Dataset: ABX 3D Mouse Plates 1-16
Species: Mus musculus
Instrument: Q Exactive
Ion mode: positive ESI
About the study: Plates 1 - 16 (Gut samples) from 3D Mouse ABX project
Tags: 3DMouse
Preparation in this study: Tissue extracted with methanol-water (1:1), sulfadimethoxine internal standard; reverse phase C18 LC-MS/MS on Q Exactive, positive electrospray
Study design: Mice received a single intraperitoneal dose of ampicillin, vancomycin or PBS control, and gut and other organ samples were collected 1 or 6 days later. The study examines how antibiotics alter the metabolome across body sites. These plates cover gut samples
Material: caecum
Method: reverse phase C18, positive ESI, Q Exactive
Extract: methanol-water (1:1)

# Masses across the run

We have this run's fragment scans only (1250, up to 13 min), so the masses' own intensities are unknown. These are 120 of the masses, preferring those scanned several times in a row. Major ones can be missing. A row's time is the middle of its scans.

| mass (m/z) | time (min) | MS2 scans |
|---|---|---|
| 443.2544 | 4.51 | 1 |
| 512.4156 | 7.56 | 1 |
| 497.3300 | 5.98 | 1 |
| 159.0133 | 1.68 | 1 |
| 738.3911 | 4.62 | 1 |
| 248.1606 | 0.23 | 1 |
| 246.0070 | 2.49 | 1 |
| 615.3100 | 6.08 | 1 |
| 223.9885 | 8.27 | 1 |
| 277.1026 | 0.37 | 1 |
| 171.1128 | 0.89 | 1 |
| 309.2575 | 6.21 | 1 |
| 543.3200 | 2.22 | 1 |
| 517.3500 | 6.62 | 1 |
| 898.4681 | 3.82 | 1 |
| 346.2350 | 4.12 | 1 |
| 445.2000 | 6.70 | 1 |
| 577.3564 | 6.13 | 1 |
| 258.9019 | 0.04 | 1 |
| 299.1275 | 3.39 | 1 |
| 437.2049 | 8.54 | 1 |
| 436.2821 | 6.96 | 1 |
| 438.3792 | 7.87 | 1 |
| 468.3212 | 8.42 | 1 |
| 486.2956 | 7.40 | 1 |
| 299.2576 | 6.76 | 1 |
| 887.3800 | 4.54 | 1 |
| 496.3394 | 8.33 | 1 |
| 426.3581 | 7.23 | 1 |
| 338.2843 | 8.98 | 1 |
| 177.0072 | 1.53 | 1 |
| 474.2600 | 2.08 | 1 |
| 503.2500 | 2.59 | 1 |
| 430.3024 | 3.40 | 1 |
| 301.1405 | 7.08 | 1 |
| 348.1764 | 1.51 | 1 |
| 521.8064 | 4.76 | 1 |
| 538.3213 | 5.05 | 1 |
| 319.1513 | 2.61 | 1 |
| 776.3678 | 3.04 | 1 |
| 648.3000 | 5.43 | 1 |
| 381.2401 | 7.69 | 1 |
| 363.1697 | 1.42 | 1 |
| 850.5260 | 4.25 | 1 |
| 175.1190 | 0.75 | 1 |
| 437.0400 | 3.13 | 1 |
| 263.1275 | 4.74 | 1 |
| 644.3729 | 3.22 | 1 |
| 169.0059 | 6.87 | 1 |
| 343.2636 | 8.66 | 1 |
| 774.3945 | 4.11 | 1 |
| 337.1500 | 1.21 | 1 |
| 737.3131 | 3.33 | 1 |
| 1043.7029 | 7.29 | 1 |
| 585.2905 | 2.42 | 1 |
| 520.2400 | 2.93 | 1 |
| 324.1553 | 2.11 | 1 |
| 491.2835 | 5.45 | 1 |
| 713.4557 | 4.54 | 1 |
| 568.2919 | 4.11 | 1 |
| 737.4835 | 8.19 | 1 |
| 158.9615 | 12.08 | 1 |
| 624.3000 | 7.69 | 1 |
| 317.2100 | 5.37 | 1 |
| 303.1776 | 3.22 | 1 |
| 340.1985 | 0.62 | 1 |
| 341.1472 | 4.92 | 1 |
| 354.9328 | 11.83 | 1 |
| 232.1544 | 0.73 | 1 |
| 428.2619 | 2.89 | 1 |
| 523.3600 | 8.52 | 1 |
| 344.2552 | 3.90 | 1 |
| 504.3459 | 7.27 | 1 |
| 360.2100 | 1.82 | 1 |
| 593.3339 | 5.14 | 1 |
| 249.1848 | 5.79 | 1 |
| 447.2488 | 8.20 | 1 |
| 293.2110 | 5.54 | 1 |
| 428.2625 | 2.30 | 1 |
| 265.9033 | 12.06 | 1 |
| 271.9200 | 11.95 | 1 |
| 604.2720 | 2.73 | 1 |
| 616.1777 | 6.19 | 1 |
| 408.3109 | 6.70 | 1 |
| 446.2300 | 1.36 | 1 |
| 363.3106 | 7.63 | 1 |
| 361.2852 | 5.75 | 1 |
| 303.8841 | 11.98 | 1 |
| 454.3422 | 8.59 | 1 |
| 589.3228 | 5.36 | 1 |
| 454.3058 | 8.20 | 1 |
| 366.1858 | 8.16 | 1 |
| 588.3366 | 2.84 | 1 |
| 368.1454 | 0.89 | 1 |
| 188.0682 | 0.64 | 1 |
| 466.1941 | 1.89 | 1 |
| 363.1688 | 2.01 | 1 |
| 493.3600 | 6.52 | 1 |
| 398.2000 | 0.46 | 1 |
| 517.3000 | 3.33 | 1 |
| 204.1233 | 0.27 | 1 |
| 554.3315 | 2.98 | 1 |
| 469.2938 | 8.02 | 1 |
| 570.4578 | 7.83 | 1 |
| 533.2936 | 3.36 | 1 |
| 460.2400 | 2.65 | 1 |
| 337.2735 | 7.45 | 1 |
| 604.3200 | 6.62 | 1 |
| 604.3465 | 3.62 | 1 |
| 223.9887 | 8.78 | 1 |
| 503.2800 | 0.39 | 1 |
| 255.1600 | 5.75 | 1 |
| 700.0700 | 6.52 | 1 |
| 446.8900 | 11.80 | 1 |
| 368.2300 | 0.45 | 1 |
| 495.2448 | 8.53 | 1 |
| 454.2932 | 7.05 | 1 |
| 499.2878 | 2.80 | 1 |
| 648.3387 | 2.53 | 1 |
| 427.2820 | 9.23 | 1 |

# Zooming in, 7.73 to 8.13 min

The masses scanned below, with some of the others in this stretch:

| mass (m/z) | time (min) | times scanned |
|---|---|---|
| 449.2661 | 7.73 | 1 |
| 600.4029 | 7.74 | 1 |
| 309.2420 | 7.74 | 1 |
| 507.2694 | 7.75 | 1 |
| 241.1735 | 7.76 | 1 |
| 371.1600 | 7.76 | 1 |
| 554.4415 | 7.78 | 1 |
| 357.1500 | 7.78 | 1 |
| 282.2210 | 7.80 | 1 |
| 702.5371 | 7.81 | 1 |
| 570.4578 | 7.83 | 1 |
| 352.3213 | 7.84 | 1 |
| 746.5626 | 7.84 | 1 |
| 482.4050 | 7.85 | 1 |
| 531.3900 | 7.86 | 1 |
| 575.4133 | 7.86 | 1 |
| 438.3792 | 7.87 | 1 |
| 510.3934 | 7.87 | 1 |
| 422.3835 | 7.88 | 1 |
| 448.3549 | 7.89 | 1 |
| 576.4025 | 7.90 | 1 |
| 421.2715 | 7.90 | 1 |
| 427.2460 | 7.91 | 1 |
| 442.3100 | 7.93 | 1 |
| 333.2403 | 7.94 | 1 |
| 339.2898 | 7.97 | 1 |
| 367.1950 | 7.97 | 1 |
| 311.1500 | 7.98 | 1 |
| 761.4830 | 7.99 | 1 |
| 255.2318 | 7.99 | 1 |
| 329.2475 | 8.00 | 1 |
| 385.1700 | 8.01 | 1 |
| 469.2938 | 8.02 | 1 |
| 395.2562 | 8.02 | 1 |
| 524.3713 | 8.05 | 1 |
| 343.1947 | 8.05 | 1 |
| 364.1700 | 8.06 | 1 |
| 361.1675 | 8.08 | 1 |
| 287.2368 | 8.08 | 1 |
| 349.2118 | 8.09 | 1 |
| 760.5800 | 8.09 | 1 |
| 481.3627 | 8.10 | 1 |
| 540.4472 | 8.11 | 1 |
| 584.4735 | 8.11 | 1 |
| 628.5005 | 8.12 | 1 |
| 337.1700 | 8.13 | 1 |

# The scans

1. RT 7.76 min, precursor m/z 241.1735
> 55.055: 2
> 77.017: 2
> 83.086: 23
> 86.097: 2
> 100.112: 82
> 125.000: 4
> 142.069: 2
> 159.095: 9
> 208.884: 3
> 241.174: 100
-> Neutral formula C13H24N2S ([M+H]+); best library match N,N'-Dicyclohexylthiourea, SMILES S=C(NC1CCCCC1)NC1CCCCC1.
Peak assignments: 55.055 C4H7+; 83.086 C6H11+ (piece *C1CCCCC1); 100.112 C6H14N+ (piece *NC1CCCCC1); 142.069 C7H12NS+ (piece *C(=S)NC1CCCCC1); 159.095 C7H15N2S+ (piece *NC(=S)NC1CCCCC1); 241.174 precursor

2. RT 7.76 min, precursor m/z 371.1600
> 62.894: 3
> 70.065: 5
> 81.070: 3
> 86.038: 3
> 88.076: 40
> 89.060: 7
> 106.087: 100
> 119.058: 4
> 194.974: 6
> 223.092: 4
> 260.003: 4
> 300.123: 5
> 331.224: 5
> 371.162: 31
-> Formula only (level 4): C20H22N2O5, [M+H]+.
Peak assignments: 70.065 C4H8N+; 88.076 C4H10NO+; 106.087 C4H12NO2+; 300.123 C17H18NO4+ (C3H5NO lost); 371.162 precursor

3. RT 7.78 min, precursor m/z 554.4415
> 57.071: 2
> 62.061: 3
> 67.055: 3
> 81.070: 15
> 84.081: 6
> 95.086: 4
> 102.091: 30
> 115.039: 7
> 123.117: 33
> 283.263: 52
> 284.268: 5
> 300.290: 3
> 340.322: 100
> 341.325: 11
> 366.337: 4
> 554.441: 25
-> The ion is C32H60NO6+. Likely class: Fatty Acyls.
Peak assignments: 81.070 C6H9+; 84.081 C5H10N+; 95.086 C7H11+; 102.091 C5H12NO+; 115.039 C5H7O3+; 123.117 C9H15+; 283.263 C18H35O2+; 340.322 C21H42NO2+; 366.337 C23H44NO2+; 554.441 precursor

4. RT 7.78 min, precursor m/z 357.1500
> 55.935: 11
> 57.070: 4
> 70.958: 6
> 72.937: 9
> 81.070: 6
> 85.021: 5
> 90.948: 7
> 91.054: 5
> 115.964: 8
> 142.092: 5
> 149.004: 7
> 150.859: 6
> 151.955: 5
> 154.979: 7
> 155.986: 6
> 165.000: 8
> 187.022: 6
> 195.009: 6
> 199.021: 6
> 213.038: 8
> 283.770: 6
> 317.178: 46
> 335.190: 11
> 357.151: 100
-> By mass alone: 91.054 C7H7+, 81.070 C6H9+, 57.070 C4H9+.

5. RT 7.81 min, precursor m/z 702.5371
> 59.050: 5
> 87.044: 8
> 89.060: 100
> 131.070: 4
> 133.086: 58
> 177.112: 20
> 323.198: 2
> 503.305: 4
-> Best ion formula, uncertain: C35H76NO12+.
Peak assignments: 59.050 C3H7O+; 87.044 C4H7O2+; 89.060 C4H9O2+; 131.070 C6H11O3+; 133.086 C6H13O3+; 177.112 C8H17O4+
Structure candidates for C35H72O12 [M+NH4]+, most likely first: CCCCCCCCCCCCCOCCOCCOCCOCCOCCOCCOCCOCCOCCOCCOCCO: 0.41; other: 0.59

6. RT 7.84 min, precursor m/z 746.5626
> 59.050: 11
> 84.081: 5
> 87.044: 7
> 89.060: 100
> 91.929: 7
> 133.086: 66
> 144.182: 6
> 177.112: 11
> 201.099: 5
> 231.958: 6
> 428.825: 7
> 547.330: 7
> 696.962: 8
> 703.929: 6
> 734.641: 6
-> Likely formula C37H76O13 ([M+NH4]+, ion C37H80NO13+). Likely class: Organooxygen compounds.
Peak assignments: 59.050 C3H7O+; 87.044 C4H7O2+; 89.060 C4H9O2+; 133.086 C6H13O3+; 177.112 C8H17O4+
Structure candidates for C37H76O13 [M+NH4]+, most likely first: CCCCCCCCCCCCCOCCOCCOCCOCCOCCOCCOCCOCCOCCOCCOCCOCCO: 0.46; CC(C)CCCCCCCCCCOCCOCCOCCOCCOCCOCCOCCOCCOCCOCCOCCOCCO: 0.04; other: 0.50

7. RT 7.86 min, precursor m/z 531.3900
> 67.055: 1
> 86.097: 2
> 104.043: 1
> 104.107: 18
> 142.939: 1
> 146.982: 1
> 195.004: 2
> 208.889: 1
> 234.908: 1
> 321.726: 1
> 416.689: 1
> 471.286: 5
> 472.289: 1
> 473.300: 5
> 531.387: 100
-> By mass alone: 104.107 C5H14NO+, 86.097 C5H12N+.

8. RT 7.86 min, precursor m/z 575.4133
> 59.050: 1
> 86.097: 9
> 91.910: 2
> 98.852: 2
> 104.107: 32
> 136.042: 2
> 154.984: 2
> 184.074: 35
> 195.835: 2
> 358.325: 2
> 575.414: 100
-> By mass alone: 104.107 C5H14NO+, 86.097 C5H12N+.

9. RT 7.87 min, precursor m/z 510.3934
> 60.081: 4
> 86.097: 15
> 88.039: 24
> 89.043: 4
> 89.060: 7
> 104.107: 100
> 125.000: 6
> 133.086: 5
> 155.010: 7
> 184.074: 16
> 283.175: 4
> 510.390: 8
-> Likely formula C26H56NO6P ([M+H]+, ion C26H57NO6P+). Likely class: Glycerophospholipids.
Peak assignments: 86.097 C5H12N+; 88.039 C3H6NO2+; 104.107 C5H14NO+; 125.000 C2H6O4P+; 155.010 C3H8O5P+; 184.074 C5H15NO4P+; 510.390 precursor

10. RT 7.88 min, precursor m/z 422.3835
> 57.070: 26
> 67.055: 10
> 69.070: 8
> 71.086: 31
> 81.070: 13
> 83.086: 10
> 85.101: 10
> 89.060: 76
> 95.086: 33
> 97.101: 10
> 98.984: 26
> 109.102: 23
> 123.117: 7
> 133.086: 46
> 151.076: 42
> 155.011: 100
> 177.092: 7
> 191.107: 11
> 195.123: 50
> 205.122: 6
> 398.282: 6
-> By mass alone: 133.086 C6H13O3+, 123.117 C9H15+, 109.102 C8H13+, 97.101 C7H13+, 95.086 C7H11+, 89.060 C4H9O2+, 85.101 C6H13+, 83.086 C6H11+, 81.070 C6H9+, 71.086 C5H11+, 69.070 C5H9+, 67.055 C5H7+, 57.070 C4H9+.

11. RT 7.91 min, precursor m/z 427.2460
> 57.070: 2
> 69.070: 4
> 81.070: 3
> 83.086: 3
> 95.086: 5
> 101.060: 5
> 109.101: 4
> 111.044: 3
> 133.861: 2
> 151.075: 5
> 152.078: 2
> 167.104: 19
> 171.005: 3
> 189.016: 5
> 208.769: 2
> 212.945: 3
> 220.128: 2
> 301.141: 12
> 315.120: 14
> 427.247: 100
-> Likely formula C24H36O5 ([M+Na]+, ion C24H36NaO5+). Likely class: Benzene and substituted derivatives.
Peak assignments: 57.070 C4H9+; 69.070 C5H9+; 81.070 C6H9+; 83.086 C6H11+; 95.086 C7H11+; 101.060 C5H9O2+; 109.101 C8H13+; 111.044 C6H7O2+; 151.075 C9H11O2+; 167.104 C8H16NaO2+; 189.016 C8H6NaO4+; 301.141 C16H22NaO4+; 315.120 C16H20NaO5+; 427.247 precursor
Structure candidates for C24H36O5 [M+Na]+, most likely first: CCCCC(CC)COC(=O)c1ccccc1C(=O)OCC(CC)CCC(C)=O (in silico): 0.08; 2-O-octanoyl 1-O-octyl benzene-1,2-dicarboxylate, CCCCCCCCOC(=O)c1ccccc1C(=O)OC(=O)CCCCCCC: 0.05; other: 0.87

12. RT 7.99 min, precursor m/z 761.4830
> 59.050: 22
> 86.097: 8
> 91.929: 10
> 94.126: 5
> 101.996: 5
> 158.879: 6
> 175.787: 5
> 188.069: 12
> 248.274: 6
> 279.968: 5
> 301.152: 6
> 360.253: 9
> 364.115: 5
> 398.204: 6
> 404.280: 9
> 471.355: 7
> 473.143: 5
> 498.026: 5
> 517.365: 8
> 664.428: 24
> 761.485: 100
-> Likely formula C42H66N4O7 ([M+Na]+, ion C42H66N4NaO7+). This ion alone may not settle the call.
Peak assignments: 59.050 C3H7O+; 86.097 C5H12N+; 101.996 C4HNNaO+; 188.069 C9H11NNaO2+; 360.253 C22H34NO3+; 364.115 C16H18N3O7+; 398.204 C20H29N3NaO4+; 404.280 C24H38NO4+; 761.485 precursor

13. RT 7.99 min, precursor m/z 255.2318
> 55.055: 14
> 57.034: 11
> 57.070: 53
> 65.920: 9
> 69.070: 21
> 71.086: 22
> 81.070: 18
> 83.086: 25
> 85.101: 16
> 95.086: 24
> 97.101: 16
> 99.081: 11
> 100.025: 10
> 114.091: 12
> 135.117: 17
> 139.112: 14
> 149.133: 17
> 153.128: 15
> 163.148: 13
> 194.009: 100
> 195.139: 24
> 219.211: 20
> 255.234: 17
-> The ion is C16H31O2+. Likely class: Fatty Acyls.
Peak assignments: 55.055 C4H7+; 57.034 C3H5O+; 57.070 C4H9+; 69.070 C5H9+; 71.086 C5H11+; 81.070 C6H9+; 83.086 C6H11+; 85.101 C6H13+; 95.086 C7H11+; 97.101 C7H13+; 99.081 C6H11O+; 135.117 C10H15+; 139.112 C9H15O+; 153.128 C10H17O+; 219.211 C16H27+ (2 H2O lost); 255.234 precursor

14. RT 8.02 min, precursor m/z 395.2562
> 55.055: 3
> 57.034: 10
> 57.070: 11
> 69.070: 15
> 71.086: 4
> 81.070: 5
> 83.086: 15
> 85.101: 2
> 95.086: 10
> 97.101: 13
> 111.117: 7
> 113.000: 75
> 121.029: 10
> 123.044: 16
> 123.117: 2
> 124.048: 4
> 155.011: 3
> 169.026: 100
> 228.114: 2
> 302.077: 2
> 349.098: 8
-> Ranked ion formulas (unconfirmed): C19H40O6P+, score 0.40. By mass alone: 123.044 C7H7O2+, 111.117 C8H15+, 97.101 C7H13+, 95.086 C7H11+, 83.086 C6H11+, 69.070 C5H9+, 57.070 C4H9+, 57.034 C3H5O+.

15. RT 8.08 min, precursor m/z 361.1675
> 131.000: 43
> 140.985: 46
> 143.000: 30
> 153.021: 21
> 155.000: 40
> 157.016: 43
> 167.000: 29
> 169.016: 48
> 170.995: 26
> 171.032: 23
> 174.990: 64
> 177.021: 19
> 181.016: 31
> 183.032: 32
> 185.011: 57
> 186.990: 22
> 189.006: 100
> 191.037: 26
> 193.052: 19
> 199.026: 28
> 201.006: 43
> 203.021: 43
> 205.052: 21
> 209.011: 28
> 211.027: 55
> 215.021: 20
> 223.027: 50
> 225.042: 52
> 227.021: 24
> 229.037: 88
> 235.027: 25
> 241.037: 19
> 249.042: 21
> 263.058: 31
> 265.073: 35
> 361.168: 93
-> Reads as metal adduct ion.

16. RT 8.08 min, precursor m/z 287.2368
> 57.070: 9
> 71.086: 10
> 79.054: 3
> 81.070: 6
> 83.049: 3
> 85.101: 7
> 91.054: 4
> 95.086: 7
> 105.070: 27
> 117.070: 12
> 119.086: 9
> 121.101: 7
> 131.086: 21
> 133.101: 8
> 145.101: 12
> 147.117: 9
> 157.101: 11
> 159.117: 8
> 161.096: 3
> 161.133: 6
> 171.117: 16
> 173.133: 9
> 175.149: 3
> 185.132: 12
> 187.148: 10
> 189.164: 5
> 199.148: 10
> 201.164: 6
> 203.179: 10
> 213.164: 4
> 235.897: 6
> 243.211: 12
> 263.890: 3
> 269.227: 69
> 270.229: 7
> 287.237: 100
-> Likely formula C20H32O2 ([M+H-H2O]+, ion C20H31O+).
Peak assignments: 57.070 C4H9+; 71.086 C5H11+; 79.054 C6H7+; 81.070 C6H9+; 83.049 C5H7O+; 85.101 C6H13+; 91.054 C7H7+; 95.086 C7H11+; 105.070 C8H9+; 117.070 C9H9+; 119.086 C9H11+; 121.101 C9H13+; 131.086 C10H11+; 133.101 C10H13+; 145.101 C11H13+; 147.117 C11H15+; 157.101 C12H13+; 159.117 C12H15+; 161.096 C11H13O+; 161.133 C12H17+; 171.117 C13H15+; 173.133 C13H17+; 175.149 C13H19+; 185.132 C14H17+; 187.148 C14H19+; 189.164 C14H21+ (C6H10O lost); 199.148 C15H19+ (C5H12O lost); 201.164 C15H21+ (C5H10O lost); 203.179 C15H23+ (C5H8O lost); 213.164 C16H21+ (C4H10O lost); 243.211 C18H27+ (C2H4O lost); 269.227 C20H29+ (H2O lost); 287.237 precursor

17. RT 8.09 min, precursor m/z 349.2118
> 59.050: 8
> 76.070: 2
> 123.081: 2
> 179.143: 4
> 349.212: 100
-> Best ion formula, uncertain: C19H29N2O4+.
Peak assignments: 59.050 C3H7O+; 123.081 C8H11O+; 179.143 C12H19O+; 349.212 precursor

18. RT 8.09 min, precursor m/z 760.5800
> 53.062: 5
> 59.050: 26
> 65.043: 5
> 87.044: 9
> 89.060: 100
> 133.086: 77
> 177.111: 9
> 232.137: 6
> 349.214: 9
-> [M+NH4]+ of C38H78O13; a weak lead is CCCCCCCCCCCCCCOCCOCCOCCOCCOCCOCCOCCOCCOCCOCCOCCOCCO or something close to it. Likely class: Organooxygen compounds.
Peak assignments: 59.050 C3H7O+; 87.044 C4H7O2+; 89.060 C4H9O2+; 133.086 C6H13O3+; 177.111 C8H17O4+

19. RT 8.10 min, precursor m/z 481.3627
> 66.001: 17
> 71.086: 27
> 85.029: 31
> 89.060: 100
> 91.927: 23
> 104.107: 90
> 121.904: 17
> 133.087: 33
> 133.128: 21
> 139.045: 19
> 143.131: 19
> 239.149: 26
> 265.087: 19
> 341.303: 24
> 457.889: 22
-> By mass alone: 133.087 C6H13O3+, 104.107 C5H14NO+, 89.060 C4H9O2+, 85.029 C4H5O2+, 71.086 C5H11+.

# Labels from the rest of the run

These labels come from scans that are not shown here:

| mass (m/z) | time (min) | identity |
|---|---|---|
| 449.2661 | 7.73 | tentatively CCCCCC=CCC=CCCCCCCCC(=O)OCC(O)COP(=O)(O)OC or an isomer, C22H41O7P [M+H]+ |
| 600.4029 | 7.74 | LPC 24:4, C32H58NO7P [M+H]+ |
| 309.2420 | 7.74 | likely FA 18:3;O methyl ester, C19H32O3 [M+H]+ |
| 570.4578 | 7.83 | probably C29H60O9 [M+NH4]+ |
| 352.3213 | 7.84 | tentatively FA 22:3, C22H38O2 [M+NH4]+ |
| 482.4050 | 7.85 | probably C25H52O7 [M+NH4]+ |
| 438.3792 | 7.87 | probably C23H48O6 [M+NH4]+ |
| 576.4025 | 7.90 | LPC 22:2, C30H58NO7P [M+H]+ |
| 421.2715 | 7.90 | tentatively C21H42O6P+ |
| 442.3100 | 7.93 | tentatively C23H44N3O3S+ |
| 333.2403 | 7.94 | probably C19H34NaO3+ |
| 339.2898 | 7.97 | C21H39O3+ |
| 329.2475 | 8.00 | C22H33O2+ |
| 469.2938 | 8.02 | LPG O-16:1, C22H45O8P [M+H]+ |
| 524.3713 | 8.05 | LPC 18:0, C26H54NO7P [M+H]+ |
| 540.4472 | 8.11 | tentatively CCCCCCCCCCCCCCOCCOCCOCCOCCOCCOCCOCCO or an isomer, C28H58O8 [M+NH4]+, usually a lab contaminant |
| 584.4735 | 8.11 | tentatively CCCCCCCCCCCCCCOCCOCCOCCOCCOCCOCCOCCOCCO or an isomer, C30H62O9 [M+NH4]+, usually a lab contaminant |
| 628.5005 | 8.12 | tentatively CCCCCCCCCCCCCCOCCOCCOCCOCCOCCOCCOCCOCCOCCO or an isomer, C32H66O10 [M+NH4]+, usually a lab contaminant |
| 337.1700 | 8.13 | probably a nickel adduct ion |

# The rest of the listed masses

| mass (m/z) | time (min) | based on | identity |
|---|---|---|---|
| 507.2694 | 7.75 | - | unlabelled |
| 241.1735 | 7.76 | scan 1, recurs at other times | putatively N,N'-Dicyclohexylthiourea, C13H24N2S [M+H]+, usually a lab contaminant (perhaps background, or a peak's tail) |
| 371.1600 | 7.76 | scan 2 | probably C20H22N2O5 [M+H]+ |
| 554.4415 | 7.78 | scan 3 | C32H60NO6+ |
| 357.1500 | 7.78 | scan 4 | unlabelled |
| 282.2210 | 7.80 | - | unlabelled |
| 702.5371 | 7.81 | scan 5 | tentatively C35H76NO12+ |
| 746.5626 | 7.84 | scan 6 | probably C37H76O13 [M+NH4]+ |
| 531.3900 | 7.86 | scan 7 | unlabelled |
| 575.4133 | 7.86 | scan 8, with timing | probably [M+Na]+ of the molecule that gives 570.4578 (C29H60O9) |
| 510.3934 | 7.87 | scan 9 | probably C26H56NO6P [M+H]+ |
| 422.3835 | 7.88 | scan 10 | unlabelled |
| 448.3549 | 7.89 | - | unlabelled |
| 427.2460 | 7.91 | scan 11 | probably C24H36O5 [M+Na]+ |
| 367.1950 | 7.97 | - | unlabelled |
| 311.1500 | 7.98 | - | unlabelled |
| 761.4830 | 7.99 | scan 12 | probably C42H66N4O7 [M+Na]+ |
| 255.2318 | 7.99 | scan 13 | C16H31O2+ |
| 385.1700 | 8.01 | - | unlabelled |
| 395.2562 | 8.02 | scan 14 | unlabelled |
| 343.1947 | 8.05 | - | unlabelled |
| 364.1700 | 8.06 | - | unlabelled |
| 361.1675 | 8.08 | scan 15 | probably a metal adduct ion |
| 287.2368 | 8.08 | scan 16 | probably C20H32O2 [M+H-H2O]+ |
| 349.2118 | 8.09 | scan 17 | tentatively C19H29N2O4+ |
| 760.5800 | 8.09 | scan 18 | tentatively CCCCCCCCCCCCCCOCCOCCOCCOCCOCCOCCOCCOCCOCCOCCOCCOCCO or an isomer, C38H78O13 [M+NH4]+, usually a lab contaminant |
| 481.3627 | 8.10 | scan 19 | unlabelled |

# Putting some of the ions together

- At 7.83 min, 2 masses probably come from one molecule, C29H60O9: 570.4578 [M+NH4]+ and 575.4133 [M+Na]+.